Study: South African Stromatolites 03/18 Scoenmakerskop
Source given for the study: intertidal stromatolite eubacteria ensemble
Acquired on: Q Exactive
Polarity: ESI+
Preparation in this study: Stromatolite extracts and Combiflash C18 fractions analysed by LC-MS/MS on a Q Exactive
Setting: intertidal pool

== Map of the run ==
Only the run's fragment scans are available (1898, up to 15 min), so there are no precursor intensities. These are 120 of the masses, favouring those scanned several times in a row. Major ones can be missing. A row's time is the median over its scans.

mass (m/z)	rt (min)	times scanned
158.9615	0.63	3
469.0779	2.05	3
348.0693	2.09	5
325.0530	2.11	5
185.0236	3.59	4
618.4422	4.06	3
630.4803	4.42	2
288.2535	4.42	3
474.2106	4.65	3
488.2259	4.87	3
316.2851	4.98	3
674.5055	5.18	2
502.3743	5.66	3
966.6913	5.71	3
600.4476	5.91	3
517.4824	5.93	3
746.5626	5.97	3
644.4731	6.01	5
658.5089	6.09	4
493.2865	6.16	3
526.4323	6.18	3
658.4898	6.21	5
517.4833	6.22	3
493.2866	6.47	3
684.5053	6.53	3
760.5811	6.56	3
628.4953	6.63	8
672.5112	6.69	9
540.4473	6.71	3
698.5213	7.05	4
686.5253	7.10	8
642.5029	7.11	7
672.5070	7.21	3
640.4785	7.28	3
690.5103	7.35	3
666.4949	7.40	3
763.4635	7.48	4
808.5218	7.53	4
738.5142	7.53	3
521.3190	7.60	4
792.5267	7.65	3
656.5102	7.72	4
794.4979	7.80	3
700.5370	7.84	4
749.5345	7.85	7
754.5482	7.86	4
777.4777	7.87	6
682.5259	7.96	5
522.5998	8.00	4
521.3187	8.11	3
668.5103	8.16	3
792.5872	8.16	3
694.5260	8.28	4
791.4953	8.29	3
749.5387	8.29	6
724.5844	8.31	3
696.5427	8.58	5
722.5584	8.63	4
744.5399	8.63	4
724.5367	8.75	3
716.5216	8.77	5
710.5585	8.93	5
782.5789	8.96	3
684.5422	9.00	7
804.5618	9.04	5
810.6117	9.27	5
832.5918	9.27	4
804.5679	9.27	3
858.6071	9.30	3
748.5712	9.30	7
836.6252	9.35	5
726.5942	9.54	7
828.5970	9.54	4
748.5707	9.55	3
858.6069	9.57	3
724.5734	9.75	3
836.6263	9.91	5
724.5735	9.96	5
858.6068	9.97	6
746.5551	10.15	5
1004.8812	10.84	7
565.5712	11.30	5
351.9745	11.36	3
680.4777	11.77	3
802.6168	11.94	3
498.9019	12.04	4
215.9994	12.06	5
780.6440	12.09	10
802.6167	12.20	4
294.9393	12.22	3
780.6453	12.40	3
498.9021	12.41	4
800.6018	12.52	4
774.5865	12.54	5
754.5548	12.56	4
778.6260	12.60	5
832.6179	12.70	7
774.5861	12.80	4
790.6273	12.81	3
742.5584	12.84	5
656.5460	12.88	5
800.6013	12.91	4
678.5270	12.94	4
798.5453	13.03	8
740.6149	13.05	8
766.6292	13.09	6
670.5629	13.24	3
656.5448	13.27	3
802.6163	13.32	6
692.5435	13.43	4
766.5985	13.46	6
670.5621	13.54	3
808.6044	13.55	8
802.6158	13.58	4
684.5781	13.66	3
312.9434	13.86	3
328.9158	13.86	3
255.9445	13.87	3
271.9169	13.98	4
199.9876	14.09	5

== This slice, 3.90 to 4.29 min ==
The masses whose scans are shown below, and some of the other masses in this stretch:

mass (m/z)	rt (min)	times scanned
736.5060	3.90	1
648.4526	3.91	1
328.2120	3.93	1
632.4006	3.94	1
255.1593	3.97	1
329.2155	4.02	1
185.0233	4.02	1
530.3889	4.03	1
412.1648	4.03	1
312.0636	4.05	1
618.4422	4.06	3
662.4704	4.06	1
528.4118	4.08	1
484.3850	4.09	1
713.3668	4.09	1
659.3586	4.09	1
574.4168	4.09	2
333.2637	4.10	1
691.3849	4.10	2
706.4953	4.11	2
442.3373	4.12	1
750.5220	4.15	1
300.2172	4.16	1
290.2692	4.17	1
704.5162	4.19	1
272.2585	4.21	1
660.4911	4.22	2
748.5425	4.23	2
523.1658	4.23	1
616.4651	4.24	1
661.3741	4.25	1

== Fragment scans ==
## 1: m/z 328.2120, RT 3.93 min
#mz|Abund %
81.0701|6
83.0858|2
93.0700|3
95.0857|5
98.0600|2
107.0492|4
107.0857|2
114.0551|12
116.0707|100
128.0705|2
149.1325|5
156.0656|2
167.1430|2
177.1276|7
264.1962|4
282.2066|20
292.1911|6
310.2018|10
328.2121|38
Level 3: related to the [M+H]+ ion of 3-hydroxyundecanoyl proline, CCCCCCCCC(O)CC(=O)N1CCCC1C(=O)O, with +CO (+27.9949 Da). That gives C17H29NO5 ([M+H]+). The link is tentative.
Annotated peaks:
328.2121 precursor
310.2018 C17H28NO4+
282.2066 C16H28NO3+
264.1962 C16H26NO2+
177.1276 C12H17O+
167.1430 C11H19O+
149.1325 C11H17+
116.0707 C5H10NO2+
114.0551 C5H8NO2+
107.0857 C8H11+
107.0492 C7H7O+
98.0600 C5H8NO+
95.0857 C7H11+
93.0700 C7H9+
83.0858 C6H11+
81.0701 C6H9+

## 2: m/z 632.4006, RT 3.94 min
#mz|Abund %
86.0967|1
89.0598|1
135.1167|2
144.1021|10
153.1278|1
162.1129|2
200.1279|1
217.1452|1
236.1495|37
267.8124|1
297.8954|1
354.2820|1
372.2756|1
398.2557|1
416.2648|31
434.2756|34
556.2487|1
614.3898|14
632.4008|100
Level 4: C32H57NO11 | [M+H]+.
Annotated peaks:
632.4008 precursor
614.3898 C32H56NO10+
434.2756 C21H40NO8+
416.2648 C21H38NO7+
236.1495 C10H22NO5+
162.1129 C7H16NO3+
144.1021 C7H14NO2+
135.1167 C10H15+

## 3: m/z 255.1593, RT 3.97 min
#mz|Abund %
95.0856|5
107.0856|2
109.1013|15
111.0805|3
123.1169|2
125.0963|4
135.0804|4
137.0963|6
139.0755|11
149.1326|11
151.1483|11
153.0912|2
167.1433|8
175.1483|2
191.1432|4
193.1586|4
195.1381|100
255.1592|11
Composition C14H23O4+; not identified further. (p = 0.99).
Annotated peaks:
255.1592 precursor
195.1381 C12H19O2+
167.1433 C11H19O+
151.1483 C11H19+
149.1326 C11H17+
139.0755 C8H11O2+
137.0963 C9H13O+
125.0963 C8H13O+
109.1013 C8H13+
95.0856 C7H11+

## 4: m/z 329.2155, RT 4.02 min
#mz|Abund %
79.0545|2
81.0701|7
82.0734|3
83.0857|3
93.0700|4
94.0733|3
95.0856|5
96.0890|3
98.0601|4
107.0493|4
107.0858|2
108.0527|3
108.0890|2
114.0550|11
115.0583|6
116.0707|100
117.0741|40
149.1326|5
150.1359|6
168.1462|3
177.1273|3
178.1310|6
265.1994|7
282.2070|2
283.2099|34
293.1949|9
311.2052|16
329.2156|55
Best ion formula, uncertain: C17H30NO5+. The selected precursor is its M+1 isotope peak. (p = 0.73)

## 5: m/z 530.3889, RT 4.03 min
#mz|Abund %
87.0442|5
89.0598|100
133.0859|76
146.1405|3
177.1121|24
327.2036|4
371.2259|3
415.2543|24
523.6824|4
Ion C25H56NO10+, likely [M+NH4]+ of C25H52O10; structure open. (p = 0.98). Likely class: Glycerolipids.
Structure candidates for C25H52O10 [M+NH4]+, most likely first:
CCCCCCCCOCC(O)COCCOCCOCCOCCOCCOCCOCCO (in silico) 6%
CCCCC(CC)COCC(O)COCCOCCOCCOCCOCCOCCOCCO (in silico) 4%
something else 90%
Annotated peaks:
415.2543 C18H39O10+
177.1121 C8H17O4+
133.0859 C6H13O3+
89.0598 C4H9O2+
87.0442 C4H7O2+

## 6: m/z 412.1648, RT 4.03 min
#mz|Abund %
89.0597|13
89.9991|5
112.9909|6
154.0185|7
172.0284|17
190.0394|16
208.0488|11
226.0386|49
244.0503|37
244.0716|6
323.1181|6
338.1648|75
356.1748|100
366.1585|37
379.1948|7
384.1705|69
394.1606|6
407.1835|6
Precursor loses CO to 384.1705, CH2O2 to 366.1585, C2H2O3 to 338.1648. Fragments with one fitting formula: 89.0597 C4H9O2+.

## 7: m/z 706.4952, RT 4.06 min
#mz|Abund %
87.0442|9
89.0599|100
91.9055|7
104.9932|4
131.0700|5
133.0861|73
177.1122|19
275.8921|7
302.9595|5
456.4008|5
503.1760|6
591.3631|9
Ion C33H72NO14+, likely [M+NH4]+ of C33H68O14; structure open. (p = 0.75).
Structure candidates for C33H68O14 [M+NH4]+, most likely first:
CCCCCCCOCCOCCOCCOCCOCCOCCOCCOCCOCCOCCOCCOCCOCCO (in silico) 20%
something else 80%
Annotated peaks:
177.1122 C8H17O4+
133.0861 C6H13O3+
131.0700 C6H11O3+
89.0599 C4H9O2+
87.0442 C4H7O2+

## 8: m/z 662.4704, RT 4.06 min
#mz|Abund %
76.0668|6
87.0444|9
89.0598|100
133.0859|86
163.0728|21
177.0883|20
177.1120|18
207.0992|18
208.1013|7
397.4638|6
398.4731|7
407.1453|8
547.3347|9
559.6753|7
Ion C31H68NO13+, likely [M+NH4]+ of C31H64O13; structure open. (p = 0.70).
Structure candidates for C31H64O13 [M+NH4]+, most likely first:
CCCCCCCOCCOCCOCCOCCOCCOCCOCCOCCOCCOCCOCCOCCO 19%
CC(CO)OCC(C)OCC(C)OCC(C)OCC(C)OCC(C)OCC(C)OCCOCCOCCOCCOCCO (in silico) 7%
something else 74%
Annotated peaks:
547.3347 C24H51O13+
177.1120 C8H17O4+
133.0859 C6H13O3+
89.0598 C4H9O2+
87.0444 C4H7O2+

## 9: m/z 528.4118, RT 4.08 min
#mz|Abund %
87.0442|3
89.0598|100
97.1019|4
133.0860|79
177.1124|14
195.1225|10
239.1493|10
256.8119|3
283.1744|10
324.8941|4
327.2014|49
Ion C26H58NO9+, likely [M+NH4]+ of C26H54O9; structure open. (p = 0.96).
Structure candidates for C26H54O9 [M+NH4]+, most likely first:
CCCCCCCCCCC(O)COCCOCCOCCOCCOCCOCCOCCO 15%
OCCCCCCCCCCCCOCCOCCOCCOCCOCCOCCOCCO (in silico) 5%
CCCCCCCCCCCC(O)OCCOCCOCCOCCOCCOCCOCCO (in silico) 3%
something else 77%
Annotated peaks:
327.2014 C14H31O8+
283.1744 C12H27O7+
239.1493 C10H23O6+
195.1225 C8H19O5+
177.1124 C8H17O4+
133.0860 C6H13O3+
97.1019 C7H13+
89.0598 C4H9O2+

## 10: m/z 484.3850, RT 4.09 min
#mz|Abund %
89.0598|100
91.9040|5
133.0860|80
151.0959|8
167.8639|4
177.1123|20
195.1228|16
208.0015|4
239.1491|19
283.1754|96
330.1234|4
Ion C24H54NO8+, likely [M+NH4]+ of C24H50O8; structure open. (p = 0.95).
Structure candidates for C24H50O8 [M+NH4]+, most likely first:
OCCCCCCCCCCCCOCCOCCOCCOCCOCCOCCO 26%
CCCCCCCCCCC(O)COCCOCCOCCOCCOCCOCCO 6%
something else 68%
Annotated peaks:
283.1754 C12H27O7+
239.1491 C10H23O6+
195.1228 C8H19O5+
177.1123 C8H17O4+
151.0959 C6H15O4+
133.0860 C6H13O3+
89.0598 C4H9O2+

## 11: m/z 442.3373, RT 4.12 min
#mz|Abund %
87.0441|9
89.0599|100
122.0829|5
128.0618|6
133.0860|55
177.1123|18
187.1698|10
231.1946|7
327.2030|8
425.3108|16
Ion C21H48NO8+, likely [M+NH4]+ of C21H44O8; structure open. (p = 0.99). Likely class: Organooxygen compounds.
Structure candidates for C21H44O8 [M+NH4]+, most likely first:
CCCCCCCOCCOCCOCCOCCOCCOCCOCCO 48%
CCC(C)CCCOCCOCCOCCOCCOCCOCCOCCO 6%
something else 46%
Annotated peaks:
425.3108 C21H45O8+
327.2030 C14H31O8+
187.1698 C11H23O2+
177.1123 C8H17O4+
133.0860 C6H13O3+
89.0599 C4H9O2+
87.0441 C4H7O2+

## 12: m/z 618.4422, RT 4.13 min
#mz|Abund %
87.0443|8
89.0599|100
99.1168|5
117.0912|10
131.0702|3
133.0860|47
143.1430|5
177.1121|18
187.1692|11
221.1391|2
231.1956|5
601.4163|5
Tentatively CCCCCCCOCCOCCOCCOCCOCCOCCOCCOCCOCCOCCOCCO (C29H60O12, [M+NH4]+). (p = 0.63). Likely class: Organooxygen compounds.
Structure candidates for C29H60O12 [M+NH4]+, most likely first:
CCCCCCCOCCOCCOCCOCCOCCOCCOCCOCCOCCOCCOCCO 63%
something else 37%
Annotated peaks:
601.4163 C29H61O12+
231.1956 C13H27O3+
187.1692 C11H23O2+
177.1121 C8H17O4+
143.1430 C9H19O+
133.0860 C6H13O3+
117.0912 C6H13O2+
99.1168 C7H15+
89.0599 C4H9O2+
87.0443 C4H7O2+

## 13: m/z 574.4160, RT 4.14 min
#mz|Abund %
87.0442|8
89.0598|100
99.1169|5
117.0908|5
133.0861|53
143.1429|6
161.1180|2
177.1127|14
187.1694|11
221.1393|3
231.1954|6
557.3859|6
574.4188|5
Tentatively CCCCCCCOCCOCCOCCOCCOCCOCCOCCOCCOCCOCCO (C27H56O11, [M+NH4]+). (p = 0.62). Likely class: Organooxygen compounds.
Structure candidates for C27H56O11 [M+NH4]+, most likely first:
CCCCCCCOCCOCCOCCOCCOCCOCCOCCOCCOCCOCCO 62%
something else 38%
Annotated peaks:
574.4188 precursor
231.1954 C13H27O3+
187.1694 C11H23O2+
177.1127 C8H17O4+
143.1429 C9H19O+
133.0861 C6H13O3+
117.0908 C6H13O2+
99.1169 C7H15+
89.0598 C4H9O2+
87.0442 C4H7O2+

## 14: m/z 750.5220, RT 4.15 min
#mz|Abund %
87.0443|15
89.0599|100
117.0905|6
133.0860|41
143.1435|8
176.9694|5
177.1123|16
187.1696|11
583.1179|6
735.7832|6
Fragments with one fitting formula: 143.1435 C9H19O+, 133.0860 C6H13O3+, 89.0599 C4H9O2+, 87.0443 C4H7O2+.

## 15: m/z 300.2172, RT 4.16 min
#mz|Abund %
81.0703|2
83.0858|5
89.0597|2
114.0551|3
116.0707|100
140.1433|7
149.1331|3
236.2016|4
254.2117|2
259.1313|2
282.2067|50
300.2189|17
Ion C16H30NO4+, likely [M+H]+ of C16H29NO4; structure open. (p = 0.97). Likely class: Carboxylic acids and derivatives.
Structure candidates for C16H29NO4 [M+H]+, most likely first:
3-hydroxyundecanoyl proline, CCCCCCCCC(O)CC(=O)N1CCCC1C(=O)O (in silico) 9%
something else 91%
Annotated peaks:
300.2189 precursor
282.2067 C16H28NO3+
236.2016 C15H26NO+
140.1433 C9H18N+
116.0707 C5H10NO2+
83.0858 C6H11+

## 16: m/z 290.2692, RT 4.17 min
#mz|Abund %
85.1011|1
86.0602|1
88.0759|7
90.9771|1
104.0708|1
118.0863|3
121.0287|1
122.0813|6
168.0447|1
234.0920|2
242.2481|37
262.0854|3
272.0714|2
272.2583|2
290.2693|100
Ion C16H36NO3+, likely [M+H]+ of C16H35NO3; structure open. (p = 0.79). Likely class: Organonitrogen compounds.
Annotated peaks:
290.2693 precursor
272.2583 C16H34NO2+
242.2481 C15H32NO+
122.0813 C4H12NO3+
118.0863 C5H12NO2+
88.0759 C4H10NO+

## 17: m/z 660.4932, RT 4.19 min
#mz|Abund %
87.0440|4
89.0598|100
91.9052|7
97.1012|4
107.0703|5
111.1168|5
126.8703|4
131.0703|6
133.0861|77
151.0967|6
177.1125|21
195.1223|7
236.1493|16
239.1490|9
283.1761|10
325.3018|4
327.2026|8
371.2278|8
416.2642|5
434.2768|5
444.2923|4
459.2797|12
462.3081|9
Ion C32H70NO12+, likely [M+NH4]+ of C32H66O12; structure open. (p = 0.85). Likely class: Organooxygen compounds.
Annotated peaks:
459.2797 C20H43O11+
371.2278 C16H35O9+
327.2026 C14H31O8+
283.1761 C12H27O7+
239.1490 C10H23O6+
236.1493 C10H22NO5+
195.1223 C8H19O5+
177.1125 C8H17O4+
151.0967 C6H15O4+
133.0861 C6H13O3+
131.0703 C6H11O3+
111.1168 C8H15+
107.0703 C4H11O3+
97.1012 C7H13+
89.0598 C4H9O2+

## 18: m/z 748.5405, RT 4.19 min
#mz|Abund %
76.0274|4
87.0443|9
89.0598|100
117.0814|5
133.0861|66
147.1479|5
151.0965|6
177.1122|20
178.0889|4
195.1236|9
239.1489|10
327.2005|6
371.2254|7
Tentatively CCCCCCCCCCOCCOCCOCCOCCOCCOCCOCCOCCOCCOCCOCCOCCOCCO or a related isomer (C36H74O14, [M+NH4]+). (p = 0.50). Likely class: Organooxygen compounds.
Structure candidates for C36H74O14 [M+NH4]+, most likely first:
CCCCCCCCCCOCCOCCOCCOCCOCCOCCOCCOCCOCCOCCOCCOCCOCCO 39%
something else 61%
Annotated peaks:
327.2005 C14H31O8+
239.1489 C10H23O6+
195.1236 C8H19O5+
177.1122 C8H17O4+
151.0965 C6H15O4+
133.0861 C6H13O3+
89.0598 C4H9O2+
87.0443 C4H7O2+

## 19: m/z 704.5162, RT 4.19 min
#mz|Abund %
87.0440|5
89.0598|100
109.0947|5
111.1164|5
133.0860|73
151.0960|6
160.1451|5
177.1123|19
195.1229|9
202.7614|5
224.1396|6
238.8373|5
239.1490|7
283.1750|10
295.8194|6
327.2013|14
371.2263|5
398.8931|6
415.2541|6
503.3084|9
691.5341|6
Best ion formula, uncertain: C34H74NO13+. (p = 0.73). Likely class: Organooxygen compounds.
Structure candidates for C34H70O13 [M+NH4]+, most likely first:
CCCCCCCCCCOCCOCCOCCOCCOCCOCCOCCOCCOCCOCCOCCOCCO 28%
something else 72%
Annotated peaks:
503.3084 C22H47O12+
415.2541 C18H39O10+
327.2013 C14H31O8+
283.1750 C12H27O7+
239.1490 C10H23O6+
195.1229 C8H19O5+
177.1123 C8H17O4+
151.0960 C6H15O4+
133.0860 C6H13O3+
111.1164 C8H15+
89.0598 C4H9O2+
87.0440 C4H7O2+

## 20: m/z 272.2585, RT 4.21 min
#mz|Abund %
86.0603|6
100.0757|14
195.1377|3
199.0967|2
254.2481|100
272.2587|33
Ion C16H34NO2+, likely [M+H]+ of C16H33NO2; structure open. (p = 0.80).
Structure candidates for C16H33NO2 [M+H]+, most likely first:
CCCCCCCCCCCCN1CCOC(O)C1 (in silico) 11%
something else 89%
Annotated peaks:
272.2587 precursor
254.2481 C16H32NO+
100.0757 C5H10NO+
86.0603 C4H8NO+

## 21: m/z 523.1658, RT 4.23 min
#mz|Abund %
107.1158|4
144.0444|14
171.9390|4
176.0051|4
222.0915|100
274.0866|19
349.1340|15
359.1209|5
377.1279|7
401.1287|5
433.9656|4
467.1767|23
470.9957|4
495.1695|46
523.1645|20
Formula candidates: C34H23N2O4+ 0.14.

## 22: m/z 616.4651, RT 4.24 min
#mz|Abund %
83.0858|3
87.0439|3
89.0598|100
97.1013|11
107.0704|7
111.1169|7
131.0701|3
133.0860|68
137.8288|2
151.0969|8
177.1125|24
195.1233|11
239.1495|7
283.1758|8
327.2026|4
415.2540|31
Tentatively CCCCCCCCCCOCCOCCOCCOCCOCCOCCOCCOCCOCCOCCO or a related isomer (C30H62O11, [M+NH4]+). (p = 0.52). Likely class: Organooxygen compounds.
Structure candidates for C30H62O11 [M+NH4]+, most likely first:
CCCCCCCCCCOCCOCCOCCOCCOCCOCCOCCOCCOCCOCCO 34%
something else 66%
Annotated peaks:
415.2540 C18H39O10+
283.1758 C12H27O7+
239.1495 C10H23O6+
195.1233 C8H19O5+
177.1125 C8H17O4+
151.0969 C6H15O4+
133.0860 C6H13O3+
111.1169 C8H15+
107.0704 C4H11O3+
97.1013 C7H13+
89.0598 C4H9O2+

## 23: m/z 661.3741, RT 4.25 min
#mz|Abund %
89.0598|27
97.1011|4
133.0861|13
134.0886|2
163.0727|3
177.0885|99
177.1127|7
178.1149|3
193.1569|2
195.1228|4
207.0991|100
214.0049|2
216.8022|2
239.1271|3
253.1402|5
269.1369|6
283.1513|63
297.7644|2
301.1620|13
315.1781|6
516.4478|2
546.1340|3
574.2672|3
Fragments with one fitting formula: 133.0861 C6H13O3+, 89.0598 C4H9O2+.

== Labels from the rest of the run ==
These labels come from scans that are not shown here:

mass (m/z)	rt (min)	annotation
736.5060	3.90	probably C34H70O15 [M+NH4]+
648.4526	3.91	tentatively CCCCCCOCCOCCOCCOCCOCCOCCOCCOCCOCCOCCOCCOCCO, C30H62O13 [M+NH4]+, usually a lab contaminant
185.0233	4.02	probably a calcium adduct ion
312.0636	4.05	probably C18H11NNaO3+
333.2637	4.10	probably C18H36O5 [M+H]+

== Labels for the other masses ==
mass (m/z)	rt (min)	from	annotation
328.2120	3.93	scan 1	probably C17H29NO5 [M+H]+
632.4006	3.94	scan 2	probably C32H57NO11 [M+H]+
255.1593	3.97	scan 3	C14H23O4+
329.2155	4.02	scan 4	perhaps an isotope peak of C17H30NO5+
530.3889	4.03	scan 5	probably C25H52O10 [M+NH4]+, in a PEG-type series, so probably a contaminant
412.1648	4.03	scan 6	not assigned
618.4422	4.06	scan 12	tentatively CCCCCCCOCCOCCOCCOCCOCCOCCOCCOCCOCCOCCOCCO, C29H60O12 [M+NH4]+, usually a lab contaminant
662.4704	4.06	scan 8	probably C31H64O13 [M+NH4]+, in a PEG-type series, so probably a contaminant
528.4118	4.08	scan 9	probably C26H54O9 [M+NH4]+
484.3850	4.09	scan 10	probably C24H50O8 [M+NH4]+
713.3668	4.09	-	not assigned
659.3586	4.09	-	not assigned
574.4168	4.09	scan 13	tentatively CCCCCCCOCCOCCOCCOCCOCCOCCOCCOCCOCCOCCO, C27H56O11 [M+NH4]+, usually a lab contaminant
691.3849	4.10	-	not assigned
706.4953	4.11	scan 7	probably C33H68O14 [M+NH4]+, in a PEG-type series, so probably a contaminant
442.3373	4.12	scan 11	probably C21H44O8 [M+NH4]+
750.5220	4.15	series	likely a PEG-type polymer or detergent, one of a series with steps of C2H4O
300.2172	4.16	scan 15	probably C16H29NO4 [M+H]+
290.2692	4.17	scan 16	probably C16H35NO3 [M+H]+
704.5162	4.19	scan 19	tentatively C34H74NO13+
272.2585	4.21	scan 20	probably C16H33NO2 [M+H]+
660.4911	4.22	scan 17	probably C32H66O12 [M+NH4]+
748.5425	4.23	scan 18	tentatively CCCCCCCCCCOCCOCCOCCOCCOCCOCCOCCOCCOCCOCCOCCOCCOCCO or an isomer, C36H74O14 [M+NH4]+, usually a lab contaminant
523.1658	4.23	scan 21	not assigned
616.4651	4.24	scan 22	tentatively CCCCCCCCCCOCCOCCOCCOCCOCCOCCOCCOCCOCCOCCO or an isomer, C30H62O11 [M+NH4]+, usually a lab contaminant
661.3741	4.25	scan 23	not assigned